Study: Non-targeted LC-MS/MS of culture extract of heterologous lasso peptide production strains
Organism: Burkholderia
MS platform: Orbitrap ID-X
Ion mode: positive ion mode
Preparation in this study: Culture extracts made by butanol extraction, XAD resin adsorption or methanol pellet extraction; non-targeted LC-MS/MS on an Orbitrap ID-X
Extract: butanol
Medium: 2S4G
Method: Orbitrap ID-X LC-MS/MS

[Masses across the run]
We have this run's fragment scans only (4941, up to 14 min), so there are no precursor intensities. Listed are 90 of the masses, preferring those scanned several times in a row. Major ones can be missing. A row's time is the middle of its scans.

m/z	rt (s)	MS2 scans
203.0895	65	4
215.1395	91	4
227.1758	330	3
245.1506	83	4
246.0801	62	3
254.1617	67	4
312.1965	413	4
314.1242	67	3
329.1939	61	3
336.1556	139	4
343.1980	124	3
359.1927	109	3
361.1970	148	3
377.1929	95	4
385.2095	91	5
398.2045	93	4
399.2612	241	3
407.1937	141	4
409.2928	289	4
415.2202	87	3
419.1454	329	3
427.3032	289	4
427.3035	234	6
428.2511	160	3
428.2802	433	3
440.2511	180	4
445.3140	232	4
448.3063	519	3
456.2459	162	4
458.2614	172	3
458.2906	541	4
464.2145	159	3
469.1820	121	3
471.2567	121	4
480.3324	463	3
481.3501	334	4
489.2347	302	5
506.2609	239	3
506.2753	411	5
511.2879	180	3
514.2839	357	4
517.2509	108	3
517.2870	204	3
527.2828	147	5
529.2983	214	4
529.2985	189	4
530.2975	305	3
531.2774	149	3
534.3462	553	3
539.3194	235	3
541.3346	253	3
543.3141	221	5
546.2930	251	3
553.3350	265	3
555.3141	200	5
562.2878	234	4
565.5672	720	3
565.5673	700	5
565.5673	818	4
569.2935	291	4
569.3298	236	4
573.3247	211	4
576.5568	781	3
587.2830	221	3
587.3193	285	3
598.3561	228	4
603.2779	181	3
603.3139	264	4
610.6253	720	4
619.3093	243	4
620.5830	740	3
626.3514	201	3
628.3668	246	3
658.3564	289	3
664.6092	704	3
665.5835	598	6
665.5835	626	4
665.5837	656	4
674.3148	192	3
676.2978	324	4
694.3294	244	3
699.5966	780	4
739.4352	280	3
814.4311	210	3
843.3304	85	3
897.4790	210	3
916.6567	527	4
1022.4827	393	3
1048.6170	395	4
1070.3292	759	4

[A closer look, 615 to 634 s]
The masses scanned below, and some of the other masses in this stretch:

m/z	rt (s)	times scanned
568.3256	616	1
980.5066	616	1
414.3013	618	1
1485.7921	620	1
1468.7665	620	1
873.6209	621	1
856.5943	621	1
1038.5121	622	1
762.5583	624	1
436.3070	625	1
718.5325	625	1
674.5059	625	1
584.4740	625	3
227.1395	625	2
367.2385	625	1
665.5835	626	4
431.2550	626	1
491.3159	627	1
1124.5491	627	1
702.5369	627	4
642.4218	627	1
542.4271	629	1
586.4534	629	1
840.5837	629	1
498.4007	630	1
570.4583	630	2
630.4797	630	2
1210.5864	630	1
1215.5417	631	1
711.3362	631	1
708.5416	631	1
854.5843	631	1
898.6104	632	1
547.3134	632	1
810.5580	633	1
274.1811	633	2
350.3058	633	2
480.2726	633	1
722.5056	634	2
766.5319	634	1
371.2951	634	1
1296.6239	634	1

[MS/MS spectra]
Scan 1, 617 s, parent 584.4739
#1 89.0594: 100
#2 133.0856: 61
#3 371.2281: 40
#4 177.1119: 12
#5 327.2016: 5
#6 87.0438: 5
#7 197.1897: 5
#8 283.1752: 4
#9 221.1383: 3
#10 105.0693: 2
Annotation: Tentatively CCCCCCCCCCCCCCOCCOCCOCCOCCOCCOCCOCCOCCO or a related isomer (C30H62O9, [M+NH4]+). Likely class: Organooxygen compounds.
Annotated peaks:
  371.2281 = C16H35O9+
  327.2016 = C14H31O8+
  283.1752 = C12H27O7+
  197.1897 = C13H25O+
  177.1119 = C8H17O4+
  133.0856 = C6H13O3+
  89.0594 = C4H9O2+
  87.0438 = C4H7O2+

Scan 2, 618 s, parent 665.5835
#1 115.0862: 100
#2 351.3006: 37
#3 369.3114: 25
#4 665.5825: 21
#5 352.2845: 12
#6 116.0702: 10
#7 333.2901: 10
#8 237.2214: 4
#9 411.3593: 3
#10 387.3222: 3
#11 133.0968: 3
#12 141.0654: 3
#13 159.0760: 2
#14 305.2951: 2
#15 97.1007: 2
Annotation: C40H77N2O5+; most likely C40H76N2O5 as [M+H]+. No structure assigned. Likely class: Carboxylic acids and derivatives.
Structure candidates for C40H76N2O5 [M+H]+, most likely first:
  CCCCCCCCCCCCCC(CC(=O)NC(CCCN)C(=O)O)OC(=O)CCCCCCCCCC1CC1CCCCCC: 0.28
  CCCCCCCCCC=CCCCCCCCC(=O)OC(CCCCCCCC)CCCCCCC(=O)NC(CCCN)C(=O)O: 0.15
  something else: 0.57
Annotated peaks:
  665.5825 = precursor
  369.3114 = C21H41N2O3+
  352.2845 = C21H38NO3+
  351.3006 = C21H39N2O2+
  333.2901 = C21H37N2O+
  116.0702 = C5H10NO2+
  115.0862 = C5H11N2O+

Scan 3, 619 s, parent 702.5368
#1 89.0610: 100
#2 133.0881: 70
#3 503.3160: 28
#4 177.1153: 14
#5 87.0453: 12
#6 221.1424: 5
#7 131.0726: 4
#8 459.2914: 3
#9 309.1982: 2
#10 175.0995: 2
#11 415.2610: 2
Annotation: Best ion formula, uncertain: C35H76NO12+.

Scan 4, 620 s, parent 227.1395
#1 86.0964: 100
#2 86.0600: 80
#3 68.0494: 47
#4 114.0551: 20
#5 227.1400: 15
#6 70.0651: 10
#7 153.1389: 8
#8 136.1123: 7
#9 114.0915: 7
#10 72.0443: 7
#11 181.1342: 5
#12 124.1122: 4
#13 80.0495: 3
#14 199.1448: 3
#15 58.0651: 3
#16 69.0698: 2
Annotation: [M+H]+, C11H18N2O3, CC(C)CC1NC(=O)C2CC(O)CN2C1=O, cyclo(L-Leu-L-4-Hyp) [level 2] Regioisomers cannot be ruled out by MS2. Class: Carboxylic acids and derivatives.
Annotated peaks:
  227.1400 = precursor
  199.1448 = C10H19N2O2+ (CO lost)
  181.1342 = C10H17N2O+ (CH2O2 lost)
  153.1389 = C9H17N2+ (C2H2O3 lost)
  136.1123 = C9H14N+ (C2H5NO3 lost)
  124.1122 = C8H14N+ (C3H5NO3 lost)
  114.0915 = C6H12NO+ (C5H7NO2 lost)
  114.0551 = C5H8NO2+ (C6H11NO lost)
  86.0964 = C5H12N+ (C6H7NO3 lost)
  86.0600 = C4H8NO+ (C7H11NO2 lost)
  80.0495 = C5H6N+ (C6H13NO3 lost)
  72.0443 = C3H6NO+ (C8H13NO2 lost)
  70.0651 = C4H8N+ (C7H11NO3 lost)
  69.0698 = C5H9+ (C6H10N2O3 lost)
  68.0494 = C4H6N+ (C7H13NO3 lost)
  58.0651 = C3H8N+ (C8H11NO3 lost)

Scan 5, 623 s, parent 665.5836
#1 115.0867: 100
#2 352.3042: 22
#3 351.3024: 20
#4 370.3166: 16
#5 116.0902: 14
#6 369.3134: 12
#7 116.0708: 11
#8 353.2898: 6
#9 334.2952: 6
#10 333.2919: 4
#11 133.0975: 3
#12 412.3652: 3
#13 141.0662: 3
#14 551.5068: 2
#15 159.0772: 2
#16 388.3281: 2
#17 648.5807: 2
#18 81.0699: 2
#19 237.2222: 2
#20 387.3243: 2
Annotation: C40H77N2O5+; most likely C40H76N2O5 as [M+H]+. No structure assigned. Likely class: Carboxylic acids and derivatives.
Structure candidates for C40H76N2O5 [M+H]+, most likely first:
  CCCCCCCCCCCCCC(CC(=O)NC(CCCN)C(=O)O)OC(=O)CCCCCCCCCC1CC1CCCCCC: 0.10
  CCCCCCCCCC=CCCCCCCCC(=O)OC(CCCCCCCC)CCCCCCC(=O)NC(CCCN)C(=O)O: 0.08
  something else: 0.82
Annotated peaks:
  334.2952 = C18H40NO4+
  116.0708 = C5H10NO2+
  115.0867 = C5H11N2O+

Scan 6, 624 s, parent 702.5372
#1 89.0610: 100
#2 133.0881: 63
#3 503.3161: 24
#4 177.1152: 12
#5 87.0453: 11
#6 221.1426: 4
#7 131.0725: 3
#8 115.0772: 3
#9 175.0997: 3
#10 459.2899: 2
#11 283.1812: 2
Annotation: Best ion formula, uncertain: C35H76NO12+.

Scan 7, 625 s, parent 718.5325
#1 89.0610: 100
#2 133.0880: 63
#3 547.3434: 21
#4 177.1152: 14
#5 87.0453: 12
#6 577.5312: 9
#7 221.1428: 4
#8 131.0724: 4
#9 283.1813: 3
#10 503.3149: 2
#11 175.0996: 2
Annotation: Best ion formula, uncertain: C35H76NO13+.

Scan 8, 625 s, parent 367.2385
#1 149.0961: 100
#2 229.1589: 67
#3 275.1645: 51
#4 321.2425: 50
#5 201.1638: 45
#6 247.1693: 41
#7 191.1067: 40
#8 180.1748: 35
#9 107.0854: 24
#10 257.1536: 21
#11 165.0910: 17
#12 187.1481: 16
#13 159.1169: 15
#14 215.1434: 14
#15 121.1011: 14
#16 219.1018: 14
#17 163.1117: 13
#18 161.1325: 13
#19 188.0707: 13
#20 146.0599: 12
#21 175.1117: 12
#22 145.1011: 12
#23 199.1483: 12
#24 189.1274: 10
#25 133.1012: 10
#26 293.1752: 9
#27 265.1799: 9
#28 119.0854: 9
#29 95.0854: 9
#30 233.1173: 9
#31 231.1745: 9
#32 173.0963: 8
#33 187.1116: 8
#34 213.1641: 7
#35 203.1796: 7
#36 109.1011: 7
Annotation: Small ions: 163.1117 C11H15O+, 161.1325 C12H17+, 159.1169 C12H15+, 149.0961 C10H13O+, 145.1011 C11H13+, 133.1012 C10H13+, 121.1011 C9H13+, 119.0854 C9H11+, 109.1011 C8H13+, 107.0854 C8H11+, 95.0854 C7H11+.

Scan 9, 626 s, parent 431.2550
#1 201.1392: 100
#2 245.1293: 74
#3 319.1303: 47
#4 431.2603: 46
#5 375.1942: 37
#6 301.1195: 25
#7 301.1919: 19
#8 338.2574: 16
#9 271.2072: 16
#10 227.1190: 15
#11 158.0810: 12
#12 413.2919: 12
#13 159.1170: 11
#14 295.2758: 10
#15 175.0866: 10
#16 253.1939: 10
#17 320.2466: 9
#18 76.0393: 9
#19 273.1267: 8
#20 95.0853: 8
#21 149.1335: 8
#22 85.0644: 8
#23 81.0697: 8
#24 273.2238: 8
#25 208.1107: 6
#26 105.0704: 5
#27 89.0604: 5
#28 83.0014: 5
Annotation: Small ions: 159.1170 C12H15+, 158.0810 C7H12NO3+, 105.0704 C8H9+, 95.0853 C7H11+, 89.0604 C4H9O2+, 81.0697 C6H9+, 76.0393 C2H6NO2+.

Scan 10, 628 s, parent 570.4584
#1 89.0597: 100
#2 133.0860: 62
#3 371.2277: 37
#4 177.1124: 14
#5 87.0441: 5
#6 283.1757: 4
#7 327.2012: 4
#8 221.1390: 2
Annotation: C29H64NO9+; most likely C29H60O9 as [M+NH4]+. No structure assigned. Likely class: Organooxygen compounds.
Structure candidates for C29H60O9 [M+NH4]+, most likely first:
  CCCCCCCCCCCC(C)OCCOCCOCCOCCOCCOCCOCCOCCO: 0.26
  CCCCCCCCCCCCCOCCOCCOCCOCCOCCOCCOCCOCCO: 0.14
  CCCCCCCCCCC(CC)OCCOCCOCCOCCOCCOCCOCCOCCO (in silico): 0.04
  CCCCCCC(CCCCCC)OCCOCCOCCOCCOCCOCCOCCOCCO (in silico): 0.03
  something else: 0.53
Annotated peaks:
  371.2277 = C16H35O9+ (C13H29N lost)
  327.2012 = C14H31O8+
  283.1757 = C12H27O7+
  177.1124 = C8H17O4+
  133.0860 = C6H13O3+
  89.0597 = C4H9O2+
  87.0441 = C4H7O2+

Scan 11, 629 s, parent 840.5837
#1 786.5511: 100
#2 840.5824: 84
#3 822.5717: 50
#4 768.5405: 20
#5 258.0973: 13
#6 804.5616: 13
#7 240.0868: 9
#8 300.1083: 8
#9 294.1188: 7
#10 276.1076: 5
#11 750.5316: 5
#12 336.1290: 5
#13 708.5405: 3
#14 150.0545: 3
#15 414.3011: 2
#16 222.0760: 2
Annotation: Precursor loses H2O to 822.5717, 2 H2O to 804.5616, 3 H2O to 786.5511.

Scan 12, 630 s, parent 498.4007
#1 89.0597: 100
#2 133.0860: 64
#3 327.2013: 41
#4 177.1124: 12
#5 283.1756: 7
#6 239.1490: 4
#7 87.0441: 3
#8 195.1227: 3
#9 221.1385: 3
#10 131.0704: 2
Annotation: Tentatively CCCCCCCCCCCOCCOCCOCCOCCOCCOCCOCCO or a related isomer (C25H52O8, [M+NH4]+). Likely class: Organooxygen compounds.
Annotated peaks:
  327.2013 = C14H31O8+ (C11H25N lost)
  283.1756 = C12H27O7+
  239.1490 = C10H23O6+
  177.1124 = C8H17O4+
  133.0860 = C6H13O3+
  89.0597 = C4H9O2+

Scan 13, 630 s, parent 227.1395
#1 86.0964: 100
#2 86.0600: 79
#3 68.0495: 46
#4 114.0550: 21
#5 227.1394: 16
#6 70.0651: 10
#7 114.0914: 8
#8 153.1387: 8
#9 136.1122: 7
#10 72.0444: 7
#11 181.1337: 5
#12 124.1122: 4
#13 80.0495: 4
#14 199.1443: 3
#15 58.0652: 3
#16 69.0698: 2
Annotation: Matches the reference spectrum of cyclo(L-Leu-L-4-Hyp). Formula C11H18N2O3, ion [M+H]+, structure CC(C)CC1NC(=O)C2CC(O)CN2C1=O. No standard was run, so an isomer is possible. Belongs to Organic acids and derivatives > Carboxylic acids and derivatives.
Annotated peaks:
  227.1394 = precursor
  199.1443 = C10H19N2O2+ (CO lost)
  181.1337 = C10H17N2O+ (CH2O2 lost)
  153.1387 = C9H17N2+ (C2H2O3 lost)
  136.1122 = C9H14N+ (C2H5NO3 lost)
  124.1122 = C8H14N+ (C3H5NO3 lost)
  114.0914 = C6H12NO+ (C5H7NO2 lost)
  114.0550 = C5H8NO2+ (C6H11NO lost)
  86.0964 = C5H12N+ (C6H7NO3 lost)
  86.0600 = C4H8NO+ (C7H11NO2 lost)
  80.0495 = C5H6N+ (C6H13NO3 lost)
  72.0444 = C3H6NO+ (C8H13NO2 lost)
  70.0651 = C4H8N+ (C7H11NO3 lost)
  69.0698 = C5H9+ (C6H10N2O3 lost)
  68.0495 = C4H6N+ (C7H13NO3 lost)
  58.0652 = C3H8N+ (C8H11NO3 lost)

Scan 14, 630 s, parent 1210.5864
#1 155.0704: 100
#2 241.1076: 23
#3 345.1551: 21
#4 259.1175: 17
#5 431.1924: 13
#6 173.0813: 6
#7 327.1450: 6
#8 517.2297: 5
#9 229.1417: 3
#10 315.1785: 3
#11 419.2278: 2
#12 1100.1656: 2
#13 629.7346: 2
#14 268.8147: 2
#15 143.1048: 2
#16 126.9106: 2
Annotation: Small ions: 173.0813 C8H13O4+, 155.0704 C8H11O3+.

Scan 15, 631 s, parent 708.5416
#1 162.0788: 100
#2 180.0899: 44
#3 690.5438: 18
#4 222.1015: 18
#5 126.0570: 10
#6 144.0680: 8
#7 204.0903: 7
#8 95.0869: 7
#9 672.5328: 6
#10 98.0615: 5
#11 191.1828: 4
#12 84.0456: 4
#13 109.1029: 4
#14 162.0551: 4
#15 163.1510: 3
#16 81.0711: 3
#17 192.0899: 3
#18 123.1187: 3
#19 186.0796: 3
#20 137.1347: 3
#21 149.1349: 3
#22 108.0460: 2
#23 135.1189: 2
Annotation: Ion formula C41H74NO8+; adduct and structure open. Much of the strong signal is not assigned to this ion.

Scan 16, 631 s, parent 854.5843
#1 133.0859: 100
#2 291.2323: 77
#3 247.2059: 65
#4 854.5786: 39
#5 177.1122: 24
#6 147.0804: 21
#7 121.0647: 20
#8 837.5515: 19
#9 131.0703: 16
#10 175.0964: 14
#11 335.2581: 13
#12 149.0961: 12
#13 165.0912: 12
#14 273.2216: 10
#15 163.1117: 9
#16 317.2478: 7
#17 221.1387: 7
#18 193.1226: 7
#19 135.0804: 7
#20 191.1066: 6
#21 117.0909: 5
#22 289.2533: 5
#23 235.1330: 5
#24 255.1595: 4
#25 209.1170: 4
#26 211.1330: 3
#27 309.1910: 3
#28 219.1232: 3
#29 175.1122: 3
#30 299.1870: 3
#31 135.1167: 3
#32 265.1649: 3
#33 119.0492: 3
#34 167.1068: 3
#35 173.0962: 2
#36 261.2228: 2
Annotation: Tentatively CCCCCCCCCc1ccc(OCCOCCOCCOCCOCCOCCOCCOCCOCCOCCOCCOCCOCCOCCO)cc1 or a related isomer (C43H80O15, [M+NH4]+). Likely class: Phenol ethers.
Structure candidates for C43H80O15 [M+NH4]+, most likely first:
  CCCCCCCCCc1ccc(OCCOCCOCCOCCOCCOCCOCCOCCOCCOCCOCCOCCOCCOCCO)cc1: 0.23
  CCC(C)CCC(CC)c1ccc(OCCOCCOCCOCCOCCOCCOCCOCCOCCOCCOCCOCCOCCOCCO)cc1: 0.04
  CCCCCCC(C)(C)c1ccc(OCCOCCOCCOCCOCCOCCOCCOCCOCCOCCOCCOCCOCCOCCO)cc1: 0.03
  something else: 0.70
Annotated peaks:
  854.5786 = precursor
  335.2581 = C21H35O3+
  317.2478 = C21H33O2+
  291.2323 = C19H31O2+
  289.2533 = C20H33O+
  273.2216 = C19H29O+
  255.1595 = C14H23O4+
  247.2059 = C17H27O+
  235.1330 = C14H19O3+
  221.1387 = C10H21O5+
  209.1170 = C12H17O3+
  193.1226 = C12H17O2+
  191.1066 = C12H15O2+
  177.1122 = C8H17O4+
  175.0964 = C8H15O4+
  165.0912 = C10H13O2+
  163.1117 = C11H15O+
  149.0961 = C10H13O+
  147.0804 = C10H11O+
  135.0804 = C9H11O+
  133.0859 = C6H13O3+
  131.0703 = C6H11O3+
  121.0647 = C8H9O+
  117.0909 = C6H13O2+

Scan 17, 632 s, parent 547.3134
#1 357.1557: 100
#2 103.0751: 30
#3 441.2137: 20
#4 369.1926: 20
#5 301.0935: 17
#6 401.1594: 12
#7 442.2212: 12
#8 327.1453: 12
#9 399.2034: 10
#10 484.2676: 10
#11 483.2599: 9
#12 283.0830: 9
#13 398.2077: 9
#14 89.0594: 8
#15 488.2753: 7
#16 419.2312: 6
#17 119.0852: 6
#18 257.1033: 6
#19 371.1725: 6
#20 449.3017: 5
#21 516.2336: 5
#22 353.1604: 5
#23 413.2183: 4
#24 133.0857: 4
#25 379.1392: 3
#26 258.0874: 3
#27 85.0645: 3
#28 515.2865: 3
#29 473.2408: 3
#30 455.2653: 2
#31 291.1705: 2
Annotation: Small ions: 119.0852 C9H11+, 103.0751 C5H11O2+, 89.0594 C4H9O2+. Ranked ion formulas (unconfirmed): C28H43N4O7+ 0.14.

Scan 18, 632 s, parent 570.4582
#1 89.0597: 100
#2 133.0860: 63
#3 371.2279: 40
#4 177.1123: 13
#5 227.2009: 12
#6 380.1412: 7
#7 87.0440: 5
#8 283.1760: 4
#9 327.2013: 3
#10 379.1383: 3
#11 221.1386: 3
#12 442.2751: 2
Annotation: C29H64NO9+; most likely C29H60O9 as [M+NH4]+. No structure assigned. Likely class: Organooxygen compounds.
Structure candidates for C29H60O9 [M+NH4]+, most likely first:
  CCCCCCCCCCCC(C)OCCOCCOCCOCCOCCOCCOCCOCCO: 0.26
  CCCCCCCCCCCCCOCCOCCOCCOCCOCCOCCOCCOCCO: 0.14
  CCCCCCCCCCC(CC)OCCOCCOCCOCCOCCOCCOCCOCCO (in silico): 0.04
  CCCCCCC(CCCCCC)OCCOCCOCCOCCOCCOCCOCCOCCO (in silico): 0.03
  something else: 0.53
Annotated peaks:
  371.2279 = C16H35O9+ (C13H29N lost)
  283.1760 = C12H27O7+
  227.2009 = C14H27O2+
  177.1123 = C8H17O4+
  133.0860 = C6H13O3+
  89.0597 = C4H9O2+
  87.0440 = C4H7O2+

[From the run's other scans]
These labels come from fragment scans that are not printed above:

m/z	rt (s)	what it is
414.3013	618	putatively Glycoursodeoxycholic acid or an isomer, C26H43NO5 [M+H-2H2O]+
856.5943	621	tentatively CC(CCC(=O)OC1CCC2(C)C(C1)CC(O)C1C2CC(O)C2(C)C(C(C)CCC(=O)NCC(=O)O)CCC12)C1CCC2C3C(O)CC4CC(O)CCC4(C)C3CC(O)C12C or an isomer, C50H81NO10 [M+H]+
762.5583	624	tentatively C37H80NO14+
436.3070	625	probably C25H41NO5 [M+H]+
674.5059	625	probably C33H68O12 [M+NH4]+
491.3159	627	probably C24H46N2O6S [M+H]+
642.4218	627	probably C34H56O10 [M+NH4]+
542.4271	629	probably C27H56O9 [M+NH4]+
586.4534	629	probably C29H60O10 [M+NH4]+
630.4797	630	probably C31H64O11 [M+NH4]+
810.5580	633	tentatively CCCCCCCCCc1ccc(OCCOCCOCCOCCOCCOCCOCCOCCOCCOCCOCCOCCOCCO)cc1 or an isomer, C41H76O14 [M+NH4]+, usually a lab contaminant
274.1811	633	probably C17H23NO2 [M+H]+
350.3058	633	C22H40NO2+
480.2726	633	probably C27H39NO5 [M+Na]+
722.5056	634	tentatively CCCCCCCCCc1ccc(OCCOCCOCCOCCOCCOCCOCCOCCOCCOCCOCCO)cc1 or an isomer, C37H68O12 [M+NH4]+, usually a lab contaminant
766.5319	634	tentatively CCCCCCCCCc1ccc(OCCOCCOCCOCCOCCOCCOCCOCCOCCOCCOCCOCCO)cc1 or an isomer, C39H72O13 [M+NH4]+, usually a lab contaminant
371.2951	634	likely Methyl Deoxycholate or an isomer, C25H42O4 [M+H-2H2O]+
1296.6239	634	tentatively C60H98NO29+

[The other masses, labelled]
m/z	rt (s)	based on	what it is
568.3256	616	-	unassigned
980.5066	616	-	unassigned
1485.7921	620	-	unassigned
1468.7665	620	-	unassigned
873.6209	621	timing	probably [M+NH4]+ of the molecule that gives 856.5943 (C50H81NO10)
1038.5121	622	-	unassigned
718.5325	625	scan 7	tentatively C35H76NO13+
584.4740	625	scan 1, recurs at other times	tentatively CCCCCCCCCCCCCCOCCOCCOCCOCCOCCOCCOCCOCCO or an isomer, C30H62O9 [M+NH4]+, usually a lab contaminant (perhaps background, or a peak's tail)
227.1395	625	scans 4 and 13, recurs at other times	putatively cyclo(L-Leu-L-4-Hyp) or an isomer, C11H18N2O3 [M+H]+ (perhaps background, or a peak's tail)
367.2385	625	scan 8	unassigned
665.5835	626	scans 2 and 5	probably C40H76N2O5 [M+H]+
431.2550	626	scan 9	unassigned
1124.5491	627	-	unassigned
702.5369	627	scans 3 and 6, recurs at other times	tentatively C35H76NO12+ (perhaps background, or a peak's tail)
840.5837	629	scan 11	unassigned
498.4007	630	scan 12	tentatively CCCCCCCCCCCOCCOCCOCCOCCOCCOCCOCCO or an isomer, C25H52O8 [M+NH4]+, usually a lab contaminant
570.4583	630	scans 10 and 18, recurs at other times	probably C29H60O9 [M+NH4]+ (perhaps background, or a peak's tail)
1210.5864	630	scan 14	unassigned
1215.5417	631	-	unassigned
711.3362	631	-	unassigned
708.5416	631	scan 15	probably C41H74NO8+ (the spectrum may be mixed)
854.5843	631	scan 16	tentatively CCCCCCCCCc1ccc(OCCOCCOCCOCCOCCOCCOCCOCCOCCOCCOCCOCCOCCOCCO)cc1 or an isomer, C43H80O15 [M+NH4]+, usually a lab contaminant
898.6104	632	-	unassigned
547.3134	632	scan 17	unassigned

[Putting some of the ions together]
- At 621 s, 2 masses probably come from one molecule, tentatively CC(CCC(=O)OC1CCC2(C)C(C1)CC(O)C1C2CC(O)C2(C)C(C(C)CCC(=O)NCC(=O)O)CCC12)C1CCC2C3C(O)CC4CC(O)CCC4(C)C3CC(O)C12C or an isomer (C50H81NO10): 856.5943 [M+H]+ and 873.6209 [M+NH4]+.